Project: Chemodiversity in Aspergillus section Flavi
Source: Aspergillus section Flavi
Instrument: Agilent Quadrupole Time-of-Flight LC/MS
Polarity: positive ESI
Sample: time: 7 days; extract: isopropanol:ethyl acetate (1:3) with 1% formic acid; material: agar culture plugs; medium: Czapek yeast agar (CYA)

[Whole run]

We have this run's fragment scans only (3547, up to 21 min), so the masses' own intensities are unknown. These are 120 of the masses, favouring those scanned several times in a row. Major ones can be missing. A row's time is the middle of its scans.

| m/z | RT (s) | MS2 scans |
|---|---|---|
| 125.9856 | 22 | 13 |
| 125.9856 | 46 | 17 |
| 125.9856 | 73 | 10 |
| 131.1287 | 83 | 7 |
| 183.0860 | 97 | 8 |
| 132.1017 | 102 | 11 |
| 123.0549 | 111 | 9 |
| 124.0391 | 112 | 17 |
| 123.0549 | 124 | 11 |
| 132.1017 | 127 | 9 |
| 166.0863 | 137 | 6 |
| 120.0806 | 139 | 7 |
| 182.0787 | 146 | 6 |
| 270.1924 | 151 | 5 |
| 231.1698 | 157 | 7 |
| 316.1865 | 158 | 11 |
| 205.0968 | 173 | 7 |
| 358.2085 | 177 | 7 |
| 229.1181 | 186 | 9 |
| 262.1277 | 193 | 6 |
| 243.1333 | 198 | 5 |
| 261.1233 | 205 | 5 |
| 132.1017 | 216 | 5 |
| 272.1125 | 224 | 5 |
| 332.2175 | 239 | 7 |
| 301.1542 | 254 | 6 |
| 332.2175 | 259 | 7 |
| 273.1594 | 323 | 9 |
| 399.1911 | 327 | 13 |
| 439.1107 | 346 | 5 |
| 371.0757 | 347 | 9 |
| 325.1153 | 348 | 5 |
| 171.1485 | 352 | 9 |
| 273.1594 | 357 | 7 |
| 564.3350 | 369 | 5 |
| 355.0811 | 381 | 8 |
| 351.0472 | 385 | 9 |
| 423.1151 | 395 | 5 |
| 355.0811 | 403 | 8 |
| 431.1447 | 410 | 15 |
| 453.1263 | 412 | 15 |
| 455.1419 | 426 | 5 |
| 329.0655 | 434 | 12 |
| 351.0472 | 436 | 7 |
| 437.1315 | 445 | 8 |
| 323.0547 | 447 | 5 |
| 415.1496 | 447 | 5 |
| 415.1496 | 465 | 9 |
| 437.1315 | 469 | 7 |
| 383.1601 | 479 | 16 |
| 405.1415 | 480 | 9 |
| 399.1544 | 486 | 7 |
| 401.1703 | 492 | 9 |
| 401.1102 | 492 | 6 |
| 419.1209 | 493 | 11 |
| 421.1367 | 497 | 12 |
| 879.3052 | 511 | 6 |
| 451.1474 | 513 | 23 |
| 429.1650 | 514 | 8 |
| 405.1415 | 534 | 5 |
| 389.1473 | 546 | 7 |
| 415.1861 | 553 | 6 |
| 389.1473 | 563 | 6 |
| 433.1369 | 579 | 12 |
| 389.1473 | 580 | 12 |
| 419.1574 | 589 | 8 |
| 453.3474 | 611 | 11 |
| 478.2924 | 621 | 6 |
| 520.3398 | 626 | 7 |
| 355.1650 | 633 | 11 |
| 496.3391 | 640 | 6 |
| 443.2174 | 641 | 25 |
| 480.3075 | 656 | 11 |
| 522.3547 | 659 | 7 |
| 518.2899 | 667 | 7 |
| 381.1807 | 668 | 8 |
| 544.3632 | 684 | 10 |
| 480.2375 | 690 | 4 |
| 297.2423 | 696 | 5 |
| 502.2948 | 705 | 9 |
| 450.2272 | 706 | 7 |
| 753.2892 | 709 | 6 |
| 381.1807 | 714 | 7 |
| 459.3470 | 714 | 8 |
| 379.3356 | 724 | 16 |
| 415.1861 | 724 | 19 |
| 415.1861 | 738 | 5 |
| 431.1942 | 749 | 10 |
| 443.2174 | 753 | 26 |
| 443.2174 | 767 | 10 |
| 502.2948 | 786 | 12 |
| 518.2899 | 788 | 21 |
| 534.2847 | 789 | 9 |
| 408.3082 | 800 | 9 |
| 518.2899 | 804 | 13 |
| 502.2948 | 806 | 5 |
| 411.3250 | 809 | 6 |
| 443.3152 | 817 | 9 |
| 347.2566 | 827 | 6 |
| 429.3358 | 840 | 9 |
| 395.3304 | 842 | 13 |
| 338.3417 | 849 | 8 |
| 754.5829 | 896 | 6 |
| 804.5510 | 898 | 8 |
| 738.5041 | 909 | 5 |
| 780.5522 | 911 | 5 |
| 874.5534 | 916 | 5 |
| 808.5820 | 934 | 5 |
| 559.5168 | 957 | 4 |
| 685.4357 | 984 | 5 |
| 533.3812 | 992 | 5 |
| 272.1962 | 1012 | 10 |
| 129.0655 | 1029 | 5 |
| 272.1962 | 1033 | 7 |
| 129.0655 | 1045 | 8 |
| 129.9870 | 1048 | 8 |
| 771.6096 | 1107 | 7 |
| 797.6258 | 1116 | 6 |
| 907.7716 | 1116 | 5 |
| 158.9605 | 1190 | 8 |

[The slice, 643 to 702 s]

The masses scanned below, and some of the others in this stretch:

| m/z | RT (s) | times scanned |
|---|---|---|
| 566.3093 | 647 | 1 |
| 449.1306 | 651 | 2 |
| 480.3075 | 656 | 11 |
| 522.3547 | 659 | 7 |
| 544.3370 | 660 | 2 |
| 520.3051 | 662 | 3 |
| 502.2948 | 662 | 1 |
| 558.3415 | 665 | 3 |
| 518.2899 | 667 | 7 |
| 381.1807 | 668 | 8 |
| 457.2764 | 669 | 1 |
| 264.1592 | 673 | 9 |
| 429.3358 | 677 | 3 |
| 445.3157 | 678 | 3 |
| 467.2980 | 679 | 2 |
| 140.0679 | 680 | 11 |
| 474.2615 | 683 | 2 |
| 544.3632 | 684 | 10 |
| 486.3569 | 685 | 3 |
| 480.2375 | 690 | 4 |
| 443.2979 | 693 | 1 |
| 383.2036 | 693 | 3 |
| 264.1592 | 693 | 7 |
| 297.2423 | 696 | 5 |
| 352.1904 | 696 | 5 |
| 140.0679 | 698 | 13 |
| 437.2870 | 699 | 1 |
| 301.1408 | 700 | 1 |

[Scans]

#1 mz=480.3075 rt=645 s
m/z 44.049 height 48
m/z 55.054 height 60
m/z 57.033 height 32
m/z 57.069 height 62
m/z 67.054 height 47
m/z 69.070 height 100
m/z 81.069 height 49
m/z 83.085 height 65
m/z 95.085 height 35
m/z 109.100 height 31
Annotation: Likely the lipid LPE 18:1 (C23H46NO7P, [M+H]+).
Peak assignments:
- m/z 44.049 C2H6N+
- m/z 55.054 C4H7+
- m/z 57.033 C3H5O+
- m/z 57.069 C4H9+
- m/z 67.054 C5H7+
- m/z 69.070 C5H9+
- m/z 81.069 C6H9+
- m/z 83.085 C6H11+
- m/z 95.085 C7H11+
- m/z 109.100 C8H13+

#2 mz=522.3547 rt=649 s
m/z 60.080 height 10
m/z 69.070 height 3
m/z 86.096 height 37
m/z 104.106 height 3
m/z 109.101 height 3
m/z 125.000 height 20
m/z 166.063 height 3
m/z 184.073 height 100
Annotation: [M+H]+ of LPC 18:1, C26H52NO7P (rule-based lipid annotation). The chain is known only by its carbons and double bonds.
Peak assignments:
- m/z 60.080 C3H10N+
- m/z 86.096 C5H12N+
- m/z 125.000 C2H6O4P+
- m/z 184.073 C5H15NO4P+

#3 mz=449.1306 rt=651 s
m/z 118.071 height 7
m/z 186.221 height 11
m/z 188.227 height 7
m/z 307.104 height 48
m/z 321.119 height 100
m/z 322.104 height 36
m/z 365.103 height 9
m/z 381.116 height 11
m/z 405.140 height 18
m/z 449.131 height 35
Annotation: Formula candidates: C20H25N4O4S2+ 0.27. Neutral losses: CO2 to 405.140.

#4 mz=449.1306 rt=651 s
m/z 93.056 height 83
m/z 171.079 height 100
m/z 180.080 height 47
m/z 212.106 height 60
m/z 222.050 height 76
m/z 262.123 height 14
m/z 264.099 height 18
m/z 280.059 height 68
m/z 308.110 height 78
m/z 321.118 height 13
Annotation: Formula candidates: C19H21N4O9+ 0.12.

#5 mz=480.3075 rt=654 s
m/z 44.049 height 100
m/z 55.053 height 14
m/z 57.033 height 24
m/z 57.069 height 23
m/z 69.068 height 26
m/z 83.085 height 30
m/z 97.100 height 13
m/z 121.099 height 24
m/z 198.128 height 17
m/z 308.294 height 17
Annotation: A weak lead: LPE 18:1, C23H46NO7P, [M+H]+. A better scan would help confirm this.
Peak assignments:
- m/z 44.049 C2H6N+
- m/z 57.033 C3H5O+
- m/z 57.069 C4H9+
- m/z 83.085 C6H11+
- m/z 198.128 C14H16N+
- m/z 308.294 C20H38NO+ (C3H9O6P lost)

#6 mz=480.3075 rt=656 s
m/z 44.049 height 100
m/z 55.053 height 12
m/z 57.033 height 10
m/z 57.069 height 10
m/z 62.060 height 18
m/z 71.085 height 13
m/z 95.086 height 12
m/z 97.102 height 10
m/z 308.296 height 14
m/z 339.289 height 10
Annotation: A weak lead: LPE 18:1, C23H46NO7P, [M+H]+.
Peak assignments:
- m/z 44.049 C2H6N+
- m/z 55.053 C4H7+
- m/z 57.033 C3H5O+
- m/z 57.069 C4H9+
- m/z 62.060 C2H8NO+
- m/z 71.085 C5H11+
- m/z 95.086 C7H11+
- m/z 97.102 C7H13+
- m/z 339.289 C21H39O3+ (C2H8NO4P lost)

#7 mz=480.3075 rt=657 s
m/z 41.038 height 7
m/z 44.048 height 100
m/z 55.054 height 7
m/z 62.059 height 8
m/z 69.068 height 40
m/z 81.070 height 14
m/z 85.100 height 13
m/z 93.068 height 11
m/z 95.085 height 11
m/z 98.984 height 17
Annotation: Composition C23H47NO7P+; not identified further.

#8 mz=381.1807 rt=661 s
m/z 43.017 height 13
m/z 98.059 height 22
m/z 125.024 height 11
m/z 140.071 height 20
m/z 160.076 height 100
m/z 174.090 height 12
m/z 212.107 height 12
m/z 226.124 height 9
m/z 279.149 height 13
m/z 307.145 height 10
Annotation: Tentative composition C22H25N2O4+.
Peak assignments:
- m/z 43.017 C2H3O+
- m/z 98.059 C5H8NO+
- m/z 125.024 C6H5O3+
- m/z 140.071 C7H10NO2+
- m/z 160.076 C10H10NO+
- m/z 174.090 C11H12NO+
- m/z 212.107 C14H14NO+ (C8H11NO3 lost)
- m/z 279.149 C18H19N2O+ (C4H6O3 lost)
- m/z 307.145 C19H19N2O2+ (C3H6O2 lost)

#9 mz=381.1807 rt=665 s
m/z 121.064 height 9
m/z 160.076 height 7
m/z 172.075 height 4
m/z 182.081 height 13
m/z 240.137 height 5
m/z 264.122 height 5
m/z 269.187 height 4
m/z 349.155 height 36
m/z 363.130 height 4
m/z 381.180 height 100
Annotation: C22H25N2O4+; most likely C22H24N2O4 as [M+H]+. No structure assigned.
Peak assignments:
- m/z 121.064 C8H9O+
- m/z 160.076 C10H10NO+
- m/z 172.075 C11H10NO+
- m/z 182.081 C9H12NO3+ (C13H13NO lost)
- m/z 264.122 C14H18NO4+ (C8H7N lost)
- m/z 349.155 C21H21N2O3+ (CH4O lost)
- m/z 381.180 C22H25N2O4+ (precursor)
Candidates for C22H24N2O4 [M+H]+, with the chance of each:
- CC=C1CN2CCC34C(=Nc5c(OC)cccc53)OC=C(C(=O)OC)C1CC24 (0.09)
- CCC12C=CC(=O)N3CCC4(C(=Nc5cc(OC)ccc54)C(C(=O)OC)C1)C32 (0.05)
- something else (0.86)

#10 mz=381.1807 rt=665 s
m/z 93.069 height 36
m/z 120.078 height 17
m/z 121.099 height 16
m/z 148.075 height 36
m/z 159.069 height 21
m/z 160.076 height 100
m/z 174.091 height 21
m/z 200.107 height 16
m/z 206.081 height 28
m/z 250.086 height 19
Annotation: Tentative composition C22H25N2O4+.
Peak assignments:
- m/z 93.069 C7H9+
- m/z 148.075 C9H10NO+
- m/z 159.069 C10H9NO+•
- m/z 160.076 C10H10NO+
- m/z 174.091 C11H12NO+
- m/z 200.107 C13H14NO+ (C9H11NO3 lost)
- m/z 206.081 C11H12NO3+ (C11H13NO lost)
- m/z 250.086 C16H12NO2+ (C6H13NO2 lost)

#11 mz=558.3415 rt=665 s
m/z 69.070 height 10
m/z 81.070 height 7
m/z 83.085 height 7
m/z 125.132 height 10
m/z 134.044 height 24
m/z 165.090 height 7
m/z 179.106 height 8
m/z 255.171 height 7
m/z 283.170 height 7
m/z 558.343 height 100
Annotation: Tentative composition C32H48NO7+.
Peak assignments:
- m/z 69.070 C5H9+
- m/z 81.070 C6H9+
- m/z 83.085 C6H11+
- m/z 125.132 C9H17+
- m/z 134.044 C4H8NO4+
- m/z 165.090 C10H13O2+
- m/z 179.106 C11H15O2+
- m/z 283.170 C19H23O2+
- m/z 558.343 C32H48NO7+ (precursor)

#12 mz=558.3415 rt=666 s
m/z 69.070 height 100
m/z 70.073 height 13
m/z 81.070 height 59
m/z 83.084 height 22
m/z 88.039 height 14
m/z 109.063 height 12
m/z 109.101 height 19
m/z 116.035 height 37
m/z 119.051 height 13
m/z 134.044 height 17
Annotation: Tentative composition C32H48NO7+.
Peak assignments:
- m/z 69.070 C5H9+
- m/z 81.070 C6H9+
- m/z 88.039 C3H6NO2+
- m/z 109.101 C8H13+
- m/z 116.035 C4H6NO3+
- m/z 134.044 C4H8NO4+

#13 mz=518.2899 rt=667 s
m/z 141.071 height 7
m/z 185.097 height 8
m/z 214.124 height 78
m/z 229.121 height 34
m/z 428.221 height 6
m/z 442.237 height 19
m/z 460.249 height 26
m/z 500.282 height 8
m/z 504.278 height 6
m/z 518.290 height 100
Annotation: Composition C32H40NO5+; not identified further. A better scan would help confirm this.

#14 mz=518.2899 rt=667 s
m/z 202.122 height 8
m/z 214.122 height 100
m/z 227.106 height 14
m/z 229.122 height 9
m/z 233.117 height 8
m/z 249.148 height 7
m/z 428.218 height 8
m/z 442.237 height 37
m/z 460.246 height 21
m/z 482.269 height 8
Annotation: C32H40NO5+; most likely C32H39NO5 as [M+H]+. No structure assigned.
Peak assignments:
- m/z 202.122 C13H16NO+
- m/z 214.122 C14H16NO+
- m/z 227.106 C15H15O2+
- m/z 229.122 C15H17O2+
- m/z 233.117 C14H17O3+
- m/z 249.148 C15H21O3+
- m/z 442.237 C29H32NO3+ (C3H8O2 lost)
- m/z 460.246 C29H34NO4+ (C3H6O lost)
- m/z 482.269 C32H36NO3+ (2 H2O lost)

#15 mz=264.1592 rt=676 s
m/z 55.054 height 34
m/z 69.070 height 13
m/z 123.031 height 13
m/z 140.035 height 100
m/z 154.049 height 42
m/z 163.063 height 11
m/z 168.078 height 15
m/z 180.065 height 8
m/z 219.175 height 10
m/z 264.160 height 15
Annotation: C15H22NO3+; most likely C15H21NO3 as [M+H]+. No structure assigned.
Peak assignments:
- m/z 55.054 C4H7+
- m/z 69.070 C5H9+ (C10H13NO3 lost)
- m/z 123.031 C6H5NO2+•
- m/z 140.035 C6H6NO3+ (C9H16 lost)
- m/z 163.063 C9H9NO2+•
- m/z 168.078 C9H12O3+•
- m/z 180.065 C9H10NO3+ (C6H12 lost)
- m/z 264.160 C15H22NO3+ (precursor)
Candidates for C15H21NO3 [M+H]+, with the chance of each:
- Pyridoxatin, C=CC1CC(C)CC(C)C1c1c(O)ccn(O)c1=O (0.38)
- CC1CCC2C(C1)c1c(ccn(O)c1=O)OC2(C)C (0.11)
- C=C(C)C1CCC(C)CC1c1c(O)ccn(O)c1=O (0.07)
- CC1CC(C)C2c3c(ccn(O)c3=O)OC(C)C2C1 (in silico) (0.05)
- something else (0.39)

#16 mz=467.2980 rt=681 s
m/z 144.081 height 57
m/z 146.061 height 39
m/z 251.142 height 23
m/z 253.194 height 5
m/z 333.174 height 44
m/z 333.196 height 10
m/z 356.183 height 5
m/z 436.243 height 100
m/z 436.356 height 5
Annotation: Composition C24H44NaO7+; not identified further. Another ion of the same compound would help confirm this. Some main peaks are unassigned, so the spectrum may be mixed.

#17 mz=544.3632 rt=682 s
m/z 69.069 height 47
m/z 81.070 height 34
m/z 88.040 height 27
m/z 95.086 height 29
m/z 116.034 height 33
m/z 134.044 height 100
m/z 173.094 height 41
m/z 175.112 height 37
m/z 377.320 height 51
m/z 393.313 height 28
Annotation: C32H50NO6+; most likely C32H49NO6 as [M+H]+. No structure assigned.
Peak assignments:
- m/z 69.069 C5H9+
- m/z 81.070 C6H9+
- m/z 88.040 C3H6NO2+
- m/z 95.086 C7H11+
- m/z 116.034 C4H6NO3+
- m/z 134.044 C4H8NO4+
- m/z 175.112 C12H15O+
- m/z 377.320 C28H41+ (C4H9NO6 lost)
- m/z 393.313 C28H41O+ (C4H9NO5 lost)

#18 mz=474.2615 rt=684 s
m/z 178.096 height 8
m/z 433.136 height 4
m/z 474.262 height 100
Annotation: C28H37NNaO4+; most likely C28H37NO4 as [M+Na]+. No structure assigned. Another ion of the same compound would help confirm this.

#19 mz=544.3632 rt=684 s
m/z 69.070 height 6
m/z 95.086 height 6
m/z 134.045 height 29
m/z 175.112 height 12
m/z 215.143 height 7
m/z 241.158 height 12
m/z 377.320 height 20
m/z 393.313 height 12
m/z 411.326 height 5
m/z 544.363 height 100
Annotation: Tentative composition C32H50NO6+.
Peak assignments:
- m/z 69.070 C5H9+
- m/z 95.086 C7H11+
- m/z 134.045 C4H8NO4+
- m/z 175.112 C12H15O+
- m/z 215.143 C15H19O+
- m/z 241.158 C17H21O+
- m/z 377.320 C28H41+ (C4H9NO6 lost)
- m/z 393.313 C28H41O+ (C4H9NO5 lost)
- m/z 411.326 C28H43O2+ (C4H7NO4 lost)
- m/z 544.363 C32H50NO6+ (precursor)

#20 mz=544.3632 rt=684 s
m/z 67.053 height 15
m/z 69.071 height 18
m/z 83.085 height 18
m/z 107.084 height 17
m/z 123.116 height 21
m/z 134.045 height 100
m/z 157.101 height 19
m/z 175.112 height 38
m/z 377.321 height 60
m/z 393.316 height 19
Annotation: Tentative composition C32H50NO6+.
Peak assignments:
- m/z 67.053 C5H7+
- m/z 69.071 C5H9+
- m/z 83.085 C6H11+
- m/z 107.084 C8H11+
- m/z 123.116 C9H15+
- m/z 134.045 C4H8NO4+
- m/z 157.101 C12H13+
- m/z 175.112 C12H15O+
- m/z 377.321 C28H41+ (C4H9NO6 lost)
- m/z 393.316 C28H41O+ (C4H9NO5 lost)

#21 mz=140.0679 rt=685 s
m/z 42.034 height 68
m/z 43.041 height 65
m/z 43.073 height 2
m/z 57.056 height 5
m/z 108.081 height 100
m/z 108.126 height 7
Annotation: Tentative composition C5H11NNaO2+. A better scan would help confirm this.

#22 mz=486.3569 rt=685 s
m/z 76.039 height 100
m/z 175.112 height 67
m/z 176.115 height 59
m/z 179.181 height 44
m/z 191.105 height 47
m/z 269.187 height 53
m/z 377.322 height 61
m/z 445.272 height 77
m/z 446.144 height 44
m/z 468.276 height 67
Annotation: Tentative composition C30H48NO4+. Some main peaks are unassigned, so the spectrum may be mixed.

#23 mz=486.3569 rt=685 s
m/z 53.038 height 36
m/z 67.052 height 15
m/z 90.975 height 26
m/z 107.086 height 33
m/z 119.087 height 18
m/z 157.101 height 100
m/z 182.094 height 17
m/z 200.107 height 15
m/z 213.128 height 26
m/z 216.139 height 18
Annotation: Tentative composition C30H48NO4+.
Peak assignments:
- m/z 53.038 C4H5+
- m/z 107.086 C8H11+
- m/z 157.101 C12H13+
- m/z 182.094 C10H14O3+•
- m/z 200.107 C13H14NO+
- m/z 213.128 C15H17O+
- m/z 216.139 C14H18NO+
Candidates for C30H44O4 [M+NH4]+, with the chance of each:
- C=C1C(=CC=C2CCCC3(C)C2CCC3C(C)CC2OC(=O)C(=C)C2CCC)CC(O)CC1O (0.29)
- C=C1C(=CC=C2CCCC3(C)C2CCC3C(C)CC2OC(=O)C(=C)C2(C)C)CC(O)C(C)C1O (0.08)
- C=C1C(=CC=C2CCCC3(C)C2CCC3C(C)CC2OC(=O)C(=C)C2CC)CC(O)C(C)C1O (0.07)
- C=C1C(=CC=C2CCCC3(C)C2CCC3C(C)CC2OC(=O)C(=C)C2C(C)C)CC(O)CC1O (0.06)
- something else (0.50)

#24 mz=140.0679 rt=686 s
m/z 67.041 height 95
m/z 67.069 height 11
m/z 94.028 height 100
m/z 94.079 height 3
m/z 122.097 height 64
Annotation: Tentative composition C5H11NNaO2+. A better scan would help confirm this. Some main peaks are unassigned, so the spectrum may be mixed.

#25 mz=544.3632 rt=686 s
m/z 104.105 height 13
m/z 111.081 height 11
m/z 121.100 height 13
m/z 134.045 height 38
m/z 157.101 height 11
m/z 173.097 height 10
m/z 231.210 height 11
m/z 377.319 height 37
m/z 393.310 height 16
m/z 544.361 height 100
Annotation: Tentative composition C32H50NO6+.
Peak assignments:
- m/z 111.081 C7H11O+
- m/z 121.100 C9H13+
- m/z 134.045 C4H8NO4+
- m/z 157.101 C12H13+
- m/z 231.210 C17H27+
- m/z 377.319 C28H41+ (C4H9NO6 lost)
- m/z 544.361 C32H50NO6+ (precursor)

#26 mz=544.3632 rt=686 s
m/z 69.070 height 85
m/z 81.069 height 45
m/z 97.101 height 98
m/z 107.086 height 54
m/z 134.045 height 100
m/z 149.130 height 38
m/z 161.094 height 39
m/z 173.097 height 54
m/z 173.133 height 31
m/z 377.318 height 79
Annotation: Tentative composition C32H50NO6+.
Peak assignments:
- m/z 69.070 C5H9+
- m/z 81.069 C6H9+
- m/z 97.101 C7H13+
- m/z 107.086 C8H11+
- m/z 173.097 C12H13O+
- m/z 377.318 C28H41+ (C4H9NO6 lost)

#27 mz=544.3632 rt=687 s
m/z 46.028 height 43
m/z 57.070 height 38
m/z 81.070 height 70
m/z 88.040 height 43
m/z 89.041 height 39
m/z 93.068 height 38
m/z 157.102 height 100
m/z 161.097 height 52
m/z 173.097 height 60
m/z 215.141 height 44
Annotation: Tentative composition C32H50NO6+.
Peak assignments:
- m/z 57.070 C4H9+
- m/z 81.070 C6H9+
- m/z 157.102 C12H13+
- m/z 173.097 C12H13O+

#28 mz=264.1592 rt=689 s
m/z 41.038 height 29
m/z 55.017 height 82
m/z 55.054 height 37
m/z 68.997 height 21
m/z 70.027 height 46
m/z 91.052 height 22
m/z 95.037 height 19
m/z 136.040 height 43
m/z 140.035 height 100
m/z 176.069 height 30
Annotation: C15H22NO3+; most likely C15H21NO3 as [M+H]+. No structure assigned.
Peak assignments:
- m/z 41.038 C3H5+
- m/z 55.017 C3H3O+
- m/z 55.054 C4H7+
- m/z 68.997 C3HO2+ (C12H21NO lost)
- m/z 95.037 C5H5NO+•
- m/z 136.040 C7H6NO2+ (C8H16O lost)
- m/z 140.035 C6H6NO3+ (C9H16 lost)
Candidates for C15H21NO3 [M+H]+, with the chance of each:
- Pyridoxatin, C=CC1CC(C)CC(C)C1c1c(O)ccn(O)c1=O (0.39)
- C=CCC1C=CCC(CC=C)N1C(=O)CCC(=O)O (0.04)
- something else (0.57)

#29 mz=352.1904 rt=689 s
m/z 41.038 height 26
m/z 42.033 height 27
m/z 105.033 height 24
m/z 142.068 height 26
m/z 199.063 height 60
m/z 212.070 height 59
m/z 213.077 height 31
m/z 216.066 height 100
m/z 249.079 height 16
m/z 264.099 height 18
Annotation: Tentative composition C22H26NO3+.
Peak assignments:
- m/z 41.038 C3H5+
- m/z 42.033 C2H4N+
- m/z 105.033 C7H5O+
- m/z 199.063 C12H9NO2+•
- m/z 212.070 C13H10NO2+ (C9H16O lost)
- m/z 213.077 C13H11NO2+•
- m/z 216.066 C12H10NO3+ (C10H16 lost)
- m/z 249.079 C16H11NO2+•

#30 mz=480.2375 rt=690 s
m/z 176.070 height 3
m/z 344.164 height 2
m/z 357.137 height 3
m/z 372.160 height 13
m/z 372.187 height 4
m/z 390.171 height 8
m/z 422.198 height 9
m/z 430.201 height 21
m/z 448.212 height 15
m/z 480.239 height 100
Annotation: C28H34NO6+; most likely C28H33NO6 as [M+H]+. No structure assigned.
Peak assignments:
- m/z 176.070 C10H10NO2+
- m/z 344.164 C23H22NO2+ (C5H12O4 lost)
- m/z 390.171 C24H24NO4+ (C4H10O2 lost)
- m/z 422.198 C25H28NO5+ (C3H6O lost)
- m/z 430.201 C27H28NO4+
- m/z 448.212 C27H30NO5+ (CH4O lost)
- m/z 480.239 C28H34NO6+ (precursor)

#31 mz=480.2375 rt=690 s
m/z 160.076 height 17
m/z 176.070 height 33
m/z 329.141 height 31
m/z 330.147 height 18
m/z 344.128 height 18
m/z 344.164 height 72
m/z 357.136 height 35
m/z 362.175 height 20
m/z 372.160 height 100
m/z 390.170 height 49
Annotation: C28H34NO6+; most likely C28H33NO6 as [M+H]+. No structure assigned.
Peak assignments:
- m/z 160.076 C10H10NO+
- m/z 176.070 C10H10NO2+
- m/z 329.141 C22H19NO2+•
- m/z 330.147 C22H20NO2+ (C6H14O4 lost)
- m/z 344.164 C23H22NO2+ (C5H12O4 lost)
- m/z 362.175 C23H24NO3+ (C5H10O3 lost)
- m/z 390.170 C24H24NO4+ (C4H10O2 lost)

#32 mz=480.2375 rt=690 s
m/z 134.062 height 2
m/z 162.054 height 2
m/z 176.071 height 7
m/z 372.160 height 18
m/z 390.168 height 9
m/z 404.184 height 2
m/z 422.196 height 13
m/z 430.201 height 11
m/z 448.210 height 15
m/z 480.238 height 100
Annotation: C28H34NO6+; most likely C28H33NO6 as [M+H]+. No structure assigned.
Peak assignments:
- m/z 176.071 C10H10NO2+
- m/z 390.168 C24H24NO4+ (C4H10O2 lost)
- m/z 404.184 C25H26NO4+ (C3H8O2 lost)
- m/z 422.196 C25H28NO5+ (C3H6O lost)
- m/z 430.201 C27H28NO4+
- m/z 448.210 C27H30NO5+ (CH4O lost)
- m/z 480.238 C28H34NO6+ (precursor)

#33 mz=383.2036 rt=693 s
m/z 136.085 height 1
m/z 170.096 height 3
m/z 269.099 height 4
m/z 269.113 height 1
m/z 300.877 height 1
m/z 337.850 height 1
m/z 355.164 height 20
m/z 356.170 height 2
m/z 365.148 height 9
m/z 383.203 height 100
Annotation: Composition C18H32NaO7+; not identified further. A better scan would help confirm this.

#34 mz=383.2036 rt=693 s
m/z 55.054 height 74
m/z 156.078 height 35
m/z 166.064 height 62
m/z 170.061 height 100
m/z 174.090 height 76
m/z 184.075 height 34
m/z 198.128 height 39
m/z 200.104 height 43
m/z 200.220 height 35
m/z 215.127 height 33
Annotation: Small ions: 55.054 C4H7+.

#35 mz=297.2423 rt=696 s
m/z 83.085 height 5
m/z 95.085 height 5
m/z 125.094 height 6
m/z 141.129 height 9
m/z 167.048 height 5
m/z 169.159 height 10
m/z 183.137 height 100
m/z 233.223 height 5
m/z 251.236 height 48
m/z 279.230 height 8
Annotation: C18H33O3+; most likely C18H32O3 as [M+H]+. No structure assigned.
Peak assignments:
- m/z 83.085 C6H11+
- m/z 95.085 C7H11+
- m/z 169.159 C11H21O+ (C7H12O2 lost)
- m/z 183.137 C11H19O2+ (C7H14O lost)
- m/z 251.236 C17H31O+ (CH2O2 lost)

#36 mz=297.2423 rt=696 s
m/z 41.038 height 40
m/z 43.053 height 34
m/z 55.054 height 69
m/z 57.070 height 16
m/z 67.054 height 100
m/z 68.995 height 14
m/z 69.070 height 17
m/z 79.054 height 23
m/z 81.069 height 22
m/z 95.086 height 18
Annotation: C18H33O3+; most likely C18H32O3 as [M+H]+. No structure assigned. A better scan would help confirm this.
Peak assignments:
- m/z 41.038 C3H5+
- m/z 55.054 C4H7+
- m/z 57.070 C4H9+
- m/z 67.054 C5H7+
- m/z 69.070 C5H9+
- m/z 79.054 C6H7+
- m/z 81.069 C6H9+
- m/z 95.086 C7H11+

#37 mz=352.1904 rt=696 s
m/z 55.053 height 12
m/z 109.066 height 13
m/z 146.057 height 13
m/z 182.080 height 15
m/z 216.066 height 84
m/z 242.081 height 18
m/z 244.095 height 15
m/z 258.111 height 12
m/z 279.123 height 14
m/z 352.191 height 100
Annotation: Composition C22H26NO3+; not identified further.
Peak assignments:
- m/z 55.053 C4H7+
- m/z 109.066 C7H9O+
- m/z 216.066 C12H10NO3+ (C10H16 lost)
- m/z 242.081 C14H12NO3+ (C8H14 lost)
- m/z 258.111 C15H16NO3+ (C7H10 lost)
- m/z 352.191 C22H26NO3+ (precursor)

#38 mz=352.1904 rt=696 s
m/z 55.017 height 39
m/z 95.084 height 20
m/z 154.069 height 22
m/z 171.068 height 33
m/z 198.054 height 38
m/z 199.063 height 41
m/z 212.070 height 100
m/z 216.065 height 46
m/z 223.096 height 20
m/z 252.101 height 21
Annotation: Tentative composition C22H26NO3+.
Peak assignments:
- m/z 55.017 C3H3O+
- m/z 171.068 C11H9NO+•
- m/z 198.054 C12H8NO2+ (C10H18O lost)
- m/z 199.063 C12H9NO2+•
- m/z 212.070 C13H10NO2+ (C9H16O lost)
- m/z 216.065 C12H10NO3+ (C10H16 lost)
- m/z 252.101 C16H14NO2+ (C6H12O lost)

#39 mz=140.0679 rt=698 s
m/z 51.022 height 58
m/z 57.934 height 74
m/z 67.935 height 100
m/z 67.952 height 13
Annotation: Tentative composition C5H11NNaO2+. A better scan would help confirm this. Some main peaks are unassigned, so the spectrum may be mixed.

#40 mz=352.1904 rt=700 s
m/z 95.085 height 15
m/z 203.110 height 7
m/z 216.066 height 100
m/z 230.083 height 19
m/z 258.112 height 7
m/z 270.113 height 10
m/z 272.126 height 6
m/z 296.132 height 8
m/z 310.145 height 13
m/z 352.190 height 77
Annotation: Composition C22H26NO3+; not identified further. A better scan would help confirm this.
Peak assignments:
- m/z 95.085 C7H11+
- m/z 216.066 C12H10NO3+ (C10H16 lost)
- m/z 258.112 C15H16NO3+ (C7H10 lost)
- m/z 270.113 C16H16NO3+ (C6H10 lost)
- m/z 352.190 C22H26NO3+ (precursor)

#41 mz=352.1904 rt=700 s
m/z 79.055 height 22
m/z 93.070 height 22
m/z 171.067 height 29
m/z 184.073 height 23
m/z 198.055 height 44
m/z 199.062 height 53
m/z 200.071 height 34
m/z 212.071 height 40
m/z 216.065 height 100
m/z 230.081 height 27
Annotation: Tentative composition C22H26NO3+.
Peak assignments:
- m/z 79.055 C6H7+
- m/z 93.070 C7H9+
- m/z 171.067 C11H9NO+•
- m/z 198.055 C12H8NO2+ (C10H18O lost)
- m/z 199.062 C12H9NO2+•
- m/z 200.071 C12H10NO2+ (C10H16O lost)
- m/z 212.071 C13H10NO2+ (C9H16O lost)
- m/z 216.065 C12H10NO3+ (C10H16 lost)
- m/z 230.081 C13H12NO3+ (C9H14 lost)

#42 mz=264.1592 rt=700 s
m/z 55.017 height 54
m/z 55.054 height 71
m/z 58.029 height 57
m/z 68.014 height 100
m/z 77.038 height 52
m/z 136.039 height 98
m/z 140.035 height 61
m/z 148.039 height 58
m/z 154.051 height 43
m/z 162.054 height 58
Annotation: C15H22NO3+; most likely C15H21NO3 as [M+H]+. No structure assigned.
Peak assignments:
- m/z 55.017 C3H3O+
- m/z 55.054 C4H7+
- m/z 58.029 C2H4NO+
- m/z 77.038 C6H5+ (C9H17NO3 lost)
- m/z 136.039 C7H6NO2+ (C8H16O lost)
- m/z 140.035 C6H6NO3+ (C9H16 lost)
- m/z 148.039 C8H6NO2+ (C7H16O lost)
- m/z 154.051 C7H8NO3+ (C8H14 lost)
- m/z 162.054 C9H8NO2+ (C6H14O lost)
Candidates for C15H21NO3 [M+H]+, with the chance of each:
- Pyridoxatin, C=CC1CC(C)CC(C)C1c1c(O)ccn(O)c1=O (0.48)
- C=C(C)C1CCC(C)CC1c1c(O)ccn(O)c1=O (0.06)
- CC1CCC2C(C1)c1c(ccn(O)c1=O)OC2(C)C (0.06)
- something else (0.40)

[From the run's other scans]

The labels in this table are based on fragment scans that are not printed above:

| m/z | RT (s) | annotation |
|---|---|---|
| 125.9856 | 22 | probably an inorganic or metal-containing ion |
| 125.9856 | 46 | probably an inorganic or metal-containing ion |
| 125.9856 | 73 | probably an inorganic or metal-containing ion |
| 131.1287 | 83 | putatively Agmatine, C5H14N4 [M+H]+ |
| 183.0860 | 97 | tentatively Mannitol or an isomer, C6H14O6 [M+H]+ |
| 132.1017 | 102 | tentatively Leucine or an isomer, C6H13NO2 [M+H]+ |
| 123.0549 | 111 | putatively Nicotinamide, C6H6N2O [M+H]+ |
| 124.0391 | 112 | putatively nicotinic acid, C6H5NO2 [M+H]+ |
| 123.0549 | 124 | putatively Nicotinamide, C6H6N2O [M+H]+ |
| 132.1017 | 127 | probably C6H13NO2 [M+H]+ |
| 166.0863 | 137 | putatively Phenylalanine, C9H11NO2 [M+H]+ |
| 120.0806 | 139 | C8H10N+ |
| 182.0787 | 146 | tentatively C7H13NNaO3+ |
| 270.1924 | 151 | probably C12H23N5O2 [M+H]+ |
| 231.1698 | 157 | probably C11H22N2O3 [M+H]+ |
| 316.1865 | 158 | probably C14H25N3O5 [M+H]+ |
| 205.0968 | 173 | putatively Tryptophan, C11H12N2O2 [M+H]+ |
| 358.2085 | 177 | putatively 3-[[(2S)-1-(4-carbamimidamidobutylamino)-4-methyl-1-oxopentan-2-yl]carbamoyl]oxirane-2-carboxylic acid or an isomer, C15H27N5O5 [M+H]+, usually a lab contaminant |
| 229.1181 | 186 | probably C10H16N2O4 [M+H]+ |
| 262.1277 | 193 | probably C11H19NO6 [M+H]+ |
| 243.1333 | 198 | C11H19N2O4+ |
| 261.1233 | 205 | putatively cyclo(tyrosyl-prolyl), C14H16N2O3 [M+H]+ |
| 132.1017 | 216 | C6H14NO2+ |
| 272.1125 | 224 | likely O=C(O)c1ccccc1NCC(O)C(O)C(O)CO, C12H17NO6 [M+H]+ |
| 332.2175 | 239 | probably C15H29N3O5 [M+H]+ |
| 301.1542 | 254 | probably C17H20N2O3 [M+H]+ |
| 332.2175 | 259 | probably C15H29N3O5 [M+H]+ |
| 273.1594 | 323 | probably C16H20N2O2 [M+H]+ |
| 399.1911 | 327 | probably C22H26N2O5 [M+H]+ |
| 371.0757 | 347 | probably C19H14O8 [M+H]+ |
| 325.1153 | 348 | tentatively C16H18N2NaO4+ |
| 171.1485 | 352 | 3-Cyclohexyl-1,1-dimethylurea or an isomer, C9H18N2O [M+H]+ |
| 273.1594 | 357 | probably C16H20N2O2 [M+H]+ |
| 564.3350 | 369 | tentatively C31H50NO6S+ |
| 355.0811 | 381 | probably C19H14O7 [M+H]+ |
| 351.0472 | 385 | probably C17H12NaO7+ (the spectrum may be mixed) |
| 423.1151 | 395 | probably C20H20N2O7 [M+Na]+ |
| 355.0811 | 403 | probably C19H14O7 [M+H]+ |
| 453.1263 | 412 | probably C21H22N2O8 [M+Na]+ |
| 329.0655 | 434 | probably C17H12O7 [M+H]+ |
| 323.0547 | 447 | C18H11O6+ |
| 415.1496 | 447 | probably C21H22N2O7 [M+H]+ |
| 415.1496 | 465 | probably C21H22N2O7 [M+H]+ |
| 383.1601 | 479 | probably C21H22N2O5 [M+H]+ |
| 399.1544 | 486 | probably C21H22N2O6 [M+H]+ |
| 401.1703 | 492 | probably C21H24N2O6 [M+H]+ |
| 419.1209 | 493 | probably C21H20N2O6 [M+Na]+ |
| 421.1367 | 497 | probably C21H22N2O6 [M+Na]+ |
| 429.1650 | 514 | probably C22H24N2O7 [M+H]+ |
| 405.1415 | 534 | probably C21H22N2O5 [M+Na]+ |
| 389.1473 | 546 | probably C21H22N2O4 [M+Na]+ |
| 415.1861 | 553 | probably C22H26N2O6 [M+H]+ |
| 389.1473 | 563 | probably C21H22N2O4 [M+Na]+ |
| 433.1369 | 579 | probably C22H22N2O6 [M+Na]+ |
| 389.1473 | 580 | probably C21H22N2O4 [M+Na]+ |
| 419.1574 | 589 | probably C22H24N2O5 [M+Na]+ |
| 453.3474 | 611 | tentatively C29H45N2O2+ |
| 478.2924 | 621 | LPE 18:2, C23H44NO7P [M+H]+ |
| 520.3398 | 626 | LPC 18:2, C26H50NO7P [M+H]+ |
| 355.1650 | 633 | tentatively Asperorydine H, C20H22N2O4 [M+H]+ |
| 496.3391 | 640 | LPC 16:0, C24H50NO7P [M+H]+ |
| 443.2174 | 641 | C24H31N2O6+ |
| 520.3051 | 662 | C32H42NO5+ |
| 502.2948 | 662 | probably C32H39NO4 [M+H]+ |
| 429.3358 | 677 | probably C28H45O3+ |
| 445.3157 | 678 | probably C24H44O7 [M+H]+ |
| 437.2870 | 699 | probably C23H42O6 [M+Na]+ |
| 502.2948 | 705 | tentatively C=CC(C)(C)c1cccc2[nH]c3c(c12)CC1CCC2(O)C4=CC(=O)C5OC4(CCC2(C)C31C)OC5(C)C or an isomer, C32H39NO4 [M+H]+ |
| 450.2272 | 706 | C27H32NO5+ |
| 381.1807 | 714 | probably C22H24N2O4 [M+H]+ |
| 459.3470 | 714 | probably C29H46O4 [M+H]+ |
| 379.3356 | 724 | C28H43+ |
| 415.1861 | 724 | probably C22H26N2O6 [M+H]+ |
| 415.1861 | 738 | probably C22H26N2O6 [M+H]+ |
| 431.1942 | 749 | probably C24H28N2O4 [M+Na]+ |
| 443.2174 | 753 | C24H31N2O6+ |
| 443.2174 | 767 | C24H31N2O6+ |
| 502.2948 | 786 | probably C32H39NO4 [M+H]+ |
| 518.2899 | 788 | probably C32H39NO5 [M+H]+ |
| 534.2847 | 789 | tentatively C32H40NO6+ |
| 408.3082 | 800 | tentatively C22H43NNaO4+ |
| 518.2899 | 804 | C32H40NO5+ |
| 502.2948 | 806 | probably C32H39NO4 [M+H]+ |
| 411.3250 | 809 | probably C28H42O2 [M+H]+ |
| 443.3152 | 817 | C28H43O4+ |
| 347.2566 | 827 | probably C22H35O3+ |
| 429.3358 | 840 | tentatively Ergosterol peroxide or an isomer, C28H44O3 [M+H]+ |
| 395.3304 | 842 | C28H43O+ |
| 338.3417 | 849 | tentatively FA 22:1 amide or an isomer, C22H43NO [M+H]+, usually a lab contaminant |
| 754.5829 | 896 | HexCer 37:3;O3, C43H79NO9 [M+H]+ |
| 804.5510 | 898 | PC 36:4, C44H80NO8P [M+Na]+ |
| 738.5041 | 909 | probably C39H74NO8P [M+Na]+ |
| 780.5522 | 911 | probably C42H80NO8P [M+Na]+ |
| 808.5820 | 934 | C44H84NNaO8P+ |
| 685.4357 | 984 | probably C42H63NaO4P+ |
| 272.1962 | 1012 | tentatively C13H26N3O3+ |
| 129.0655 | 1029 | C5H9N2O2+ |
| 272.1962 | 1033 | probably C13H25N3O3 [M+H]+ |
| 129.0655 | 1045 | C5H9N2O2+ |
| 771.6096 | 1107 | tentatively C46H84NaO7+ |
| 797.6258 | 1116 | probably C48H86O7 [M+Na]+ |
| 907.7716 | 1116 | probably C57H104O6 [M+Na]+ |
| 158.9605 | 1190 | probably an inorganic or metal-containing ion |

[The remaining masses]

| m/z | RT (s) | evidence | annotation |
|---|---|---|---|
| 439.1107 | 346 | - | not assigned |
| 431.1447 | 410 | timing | probably [M+H]+ of the molecule that gives 453.1263 (C21H22N2O8) |
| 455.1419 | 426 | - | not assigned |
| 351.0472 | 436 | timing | probably [M+Na]+ of the molecule that gives 329.0655 (C17H12O7) |
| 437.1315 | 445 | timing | probably [M+Na]+ of the molecule that gives 415.1496 (C21H22N2O7) |
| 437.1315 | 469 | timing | probably [M+Na]+ of the molecule that gives 415.1496 (C21H22N2O7) |
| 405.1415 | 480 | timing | probably [M+Na]+ of the molecule that gives 383.1601 (C21H22N2O5) |
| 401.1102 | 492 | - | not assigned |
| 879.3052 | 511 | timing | probably [2M+Na]+ of the molecule that gives 429.1650 (C22H24N2O7) |
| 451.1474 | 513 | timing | probably [M+Na]+ of the molecule that gives 429.1650 (C22H24N2O7) |
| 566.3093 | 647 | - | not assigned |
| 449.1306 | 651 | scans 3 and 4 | not assigned |
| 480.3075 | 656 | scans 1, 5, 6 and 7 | likely LPE 18:1, C23H46NO7P [M+H]+ |
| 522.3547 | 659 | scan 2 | LPC 18:1, C26H52NO7P [M+H]+ |
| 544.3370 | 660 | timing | probably [M+Na]+ of the molecule that gives 522.3547 (LPC 18:1) |
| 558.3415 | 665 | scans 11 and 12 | tentatively C32H48NO7+ |
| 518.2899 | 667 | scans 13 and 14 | probably C32H39NO5 [M+H]+ |
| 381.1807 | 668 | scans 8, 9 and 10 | probably C22H24N2O4 [M+H]+ |
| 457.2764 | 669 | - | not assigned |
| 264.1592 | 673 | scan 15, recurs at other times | probably C15H21NO3 [M+H]+ (perhaps background, or a peak's tail) |
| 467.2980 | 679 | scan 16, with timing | probably [M+Na]+ of the molecule that gives 445.3157 (C24H44O7) |
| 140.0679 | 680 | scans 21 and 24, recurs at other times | tentatively C5H11NNaO2+ (perhaps background, or a peak's tail) |
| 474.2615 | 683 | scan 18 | probably C28H37NO4 [M+Na]+ |
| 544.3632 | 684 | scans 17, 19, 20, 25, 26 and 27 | probably C32H49NO6 [M+H]+ |
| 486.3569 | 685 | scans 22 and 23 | tentatively C30H48NO4+ (the spectrum may be mixed) |
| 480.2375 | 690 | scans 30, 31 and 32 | probably C28H33NO6 [M+H]+ |
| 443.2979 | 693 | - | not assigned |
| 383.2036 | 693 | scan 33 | probably C18H32NaO7+ |
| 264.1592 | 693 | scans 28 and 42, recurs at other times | probably C15H21NO3 [M+H]+ (perhaps background, or a peak's tail) |
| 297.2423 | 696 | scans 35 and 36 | probably C18H32O3 [M+H]+ |
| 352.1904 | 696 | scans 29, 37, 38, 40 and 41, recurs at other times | tentatively C22H26NO3+ (perhaps background, or a peak's tail) |
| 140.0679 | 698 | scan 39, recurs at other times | tentatively C5H11NNaO2+ (the spectrum may be mixed) (perhaps background, or a peak's tail) |
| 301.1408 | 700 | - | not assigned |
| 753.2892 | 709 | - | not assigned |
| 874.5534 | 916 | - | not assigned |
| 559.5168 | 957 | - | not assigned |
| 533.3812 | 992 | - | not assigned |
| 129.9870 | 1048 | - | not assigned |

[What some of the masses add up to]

- At 412 s, 2 masses probably come from one molecule, C21H22N2O8: 453.1263 [M+Na]+ and 431.1447 [M+H]+.
- At 434 s, 2 masses probably come from one molecule, C17H12O7: 329.0655 [M+H]+ and 351.0472 [M+Na]+.
- At 447 s, 2 masses probably come from one molecule, C21H22N2O7: 415.1496 [M+H]+ and 437.1315 [M+Na]+.
- At 465 s, 2 masses probably come from one molecule, C21H22N2O7: 415.1496 [M+H]+ and 437.1315 [M+Na]+.
- At 479 s, 2 masses probably come from one molecule, C21H22N2O5: 383.1601 [M+H]+ and 405.1415 [M+Na]+.
- At 514 s, 3 masses probably come from one molecule, C22H24N2O7: 429.1650 [M+H]+, 451.1474 [M+Na]+ and 879.3052 [2M+Na]+.
- At 659 s, 2 masses probably come from one molecule, LPC 18:1 (C26H52NO7P): 522.3547 [M+H]+ and 544.3370 [M+Na]+.
- At 678 s, 2 masses probably come from one molecule, C24H44O7: 445.3157 [M+H]+ and 467.2980 [M+Na]+.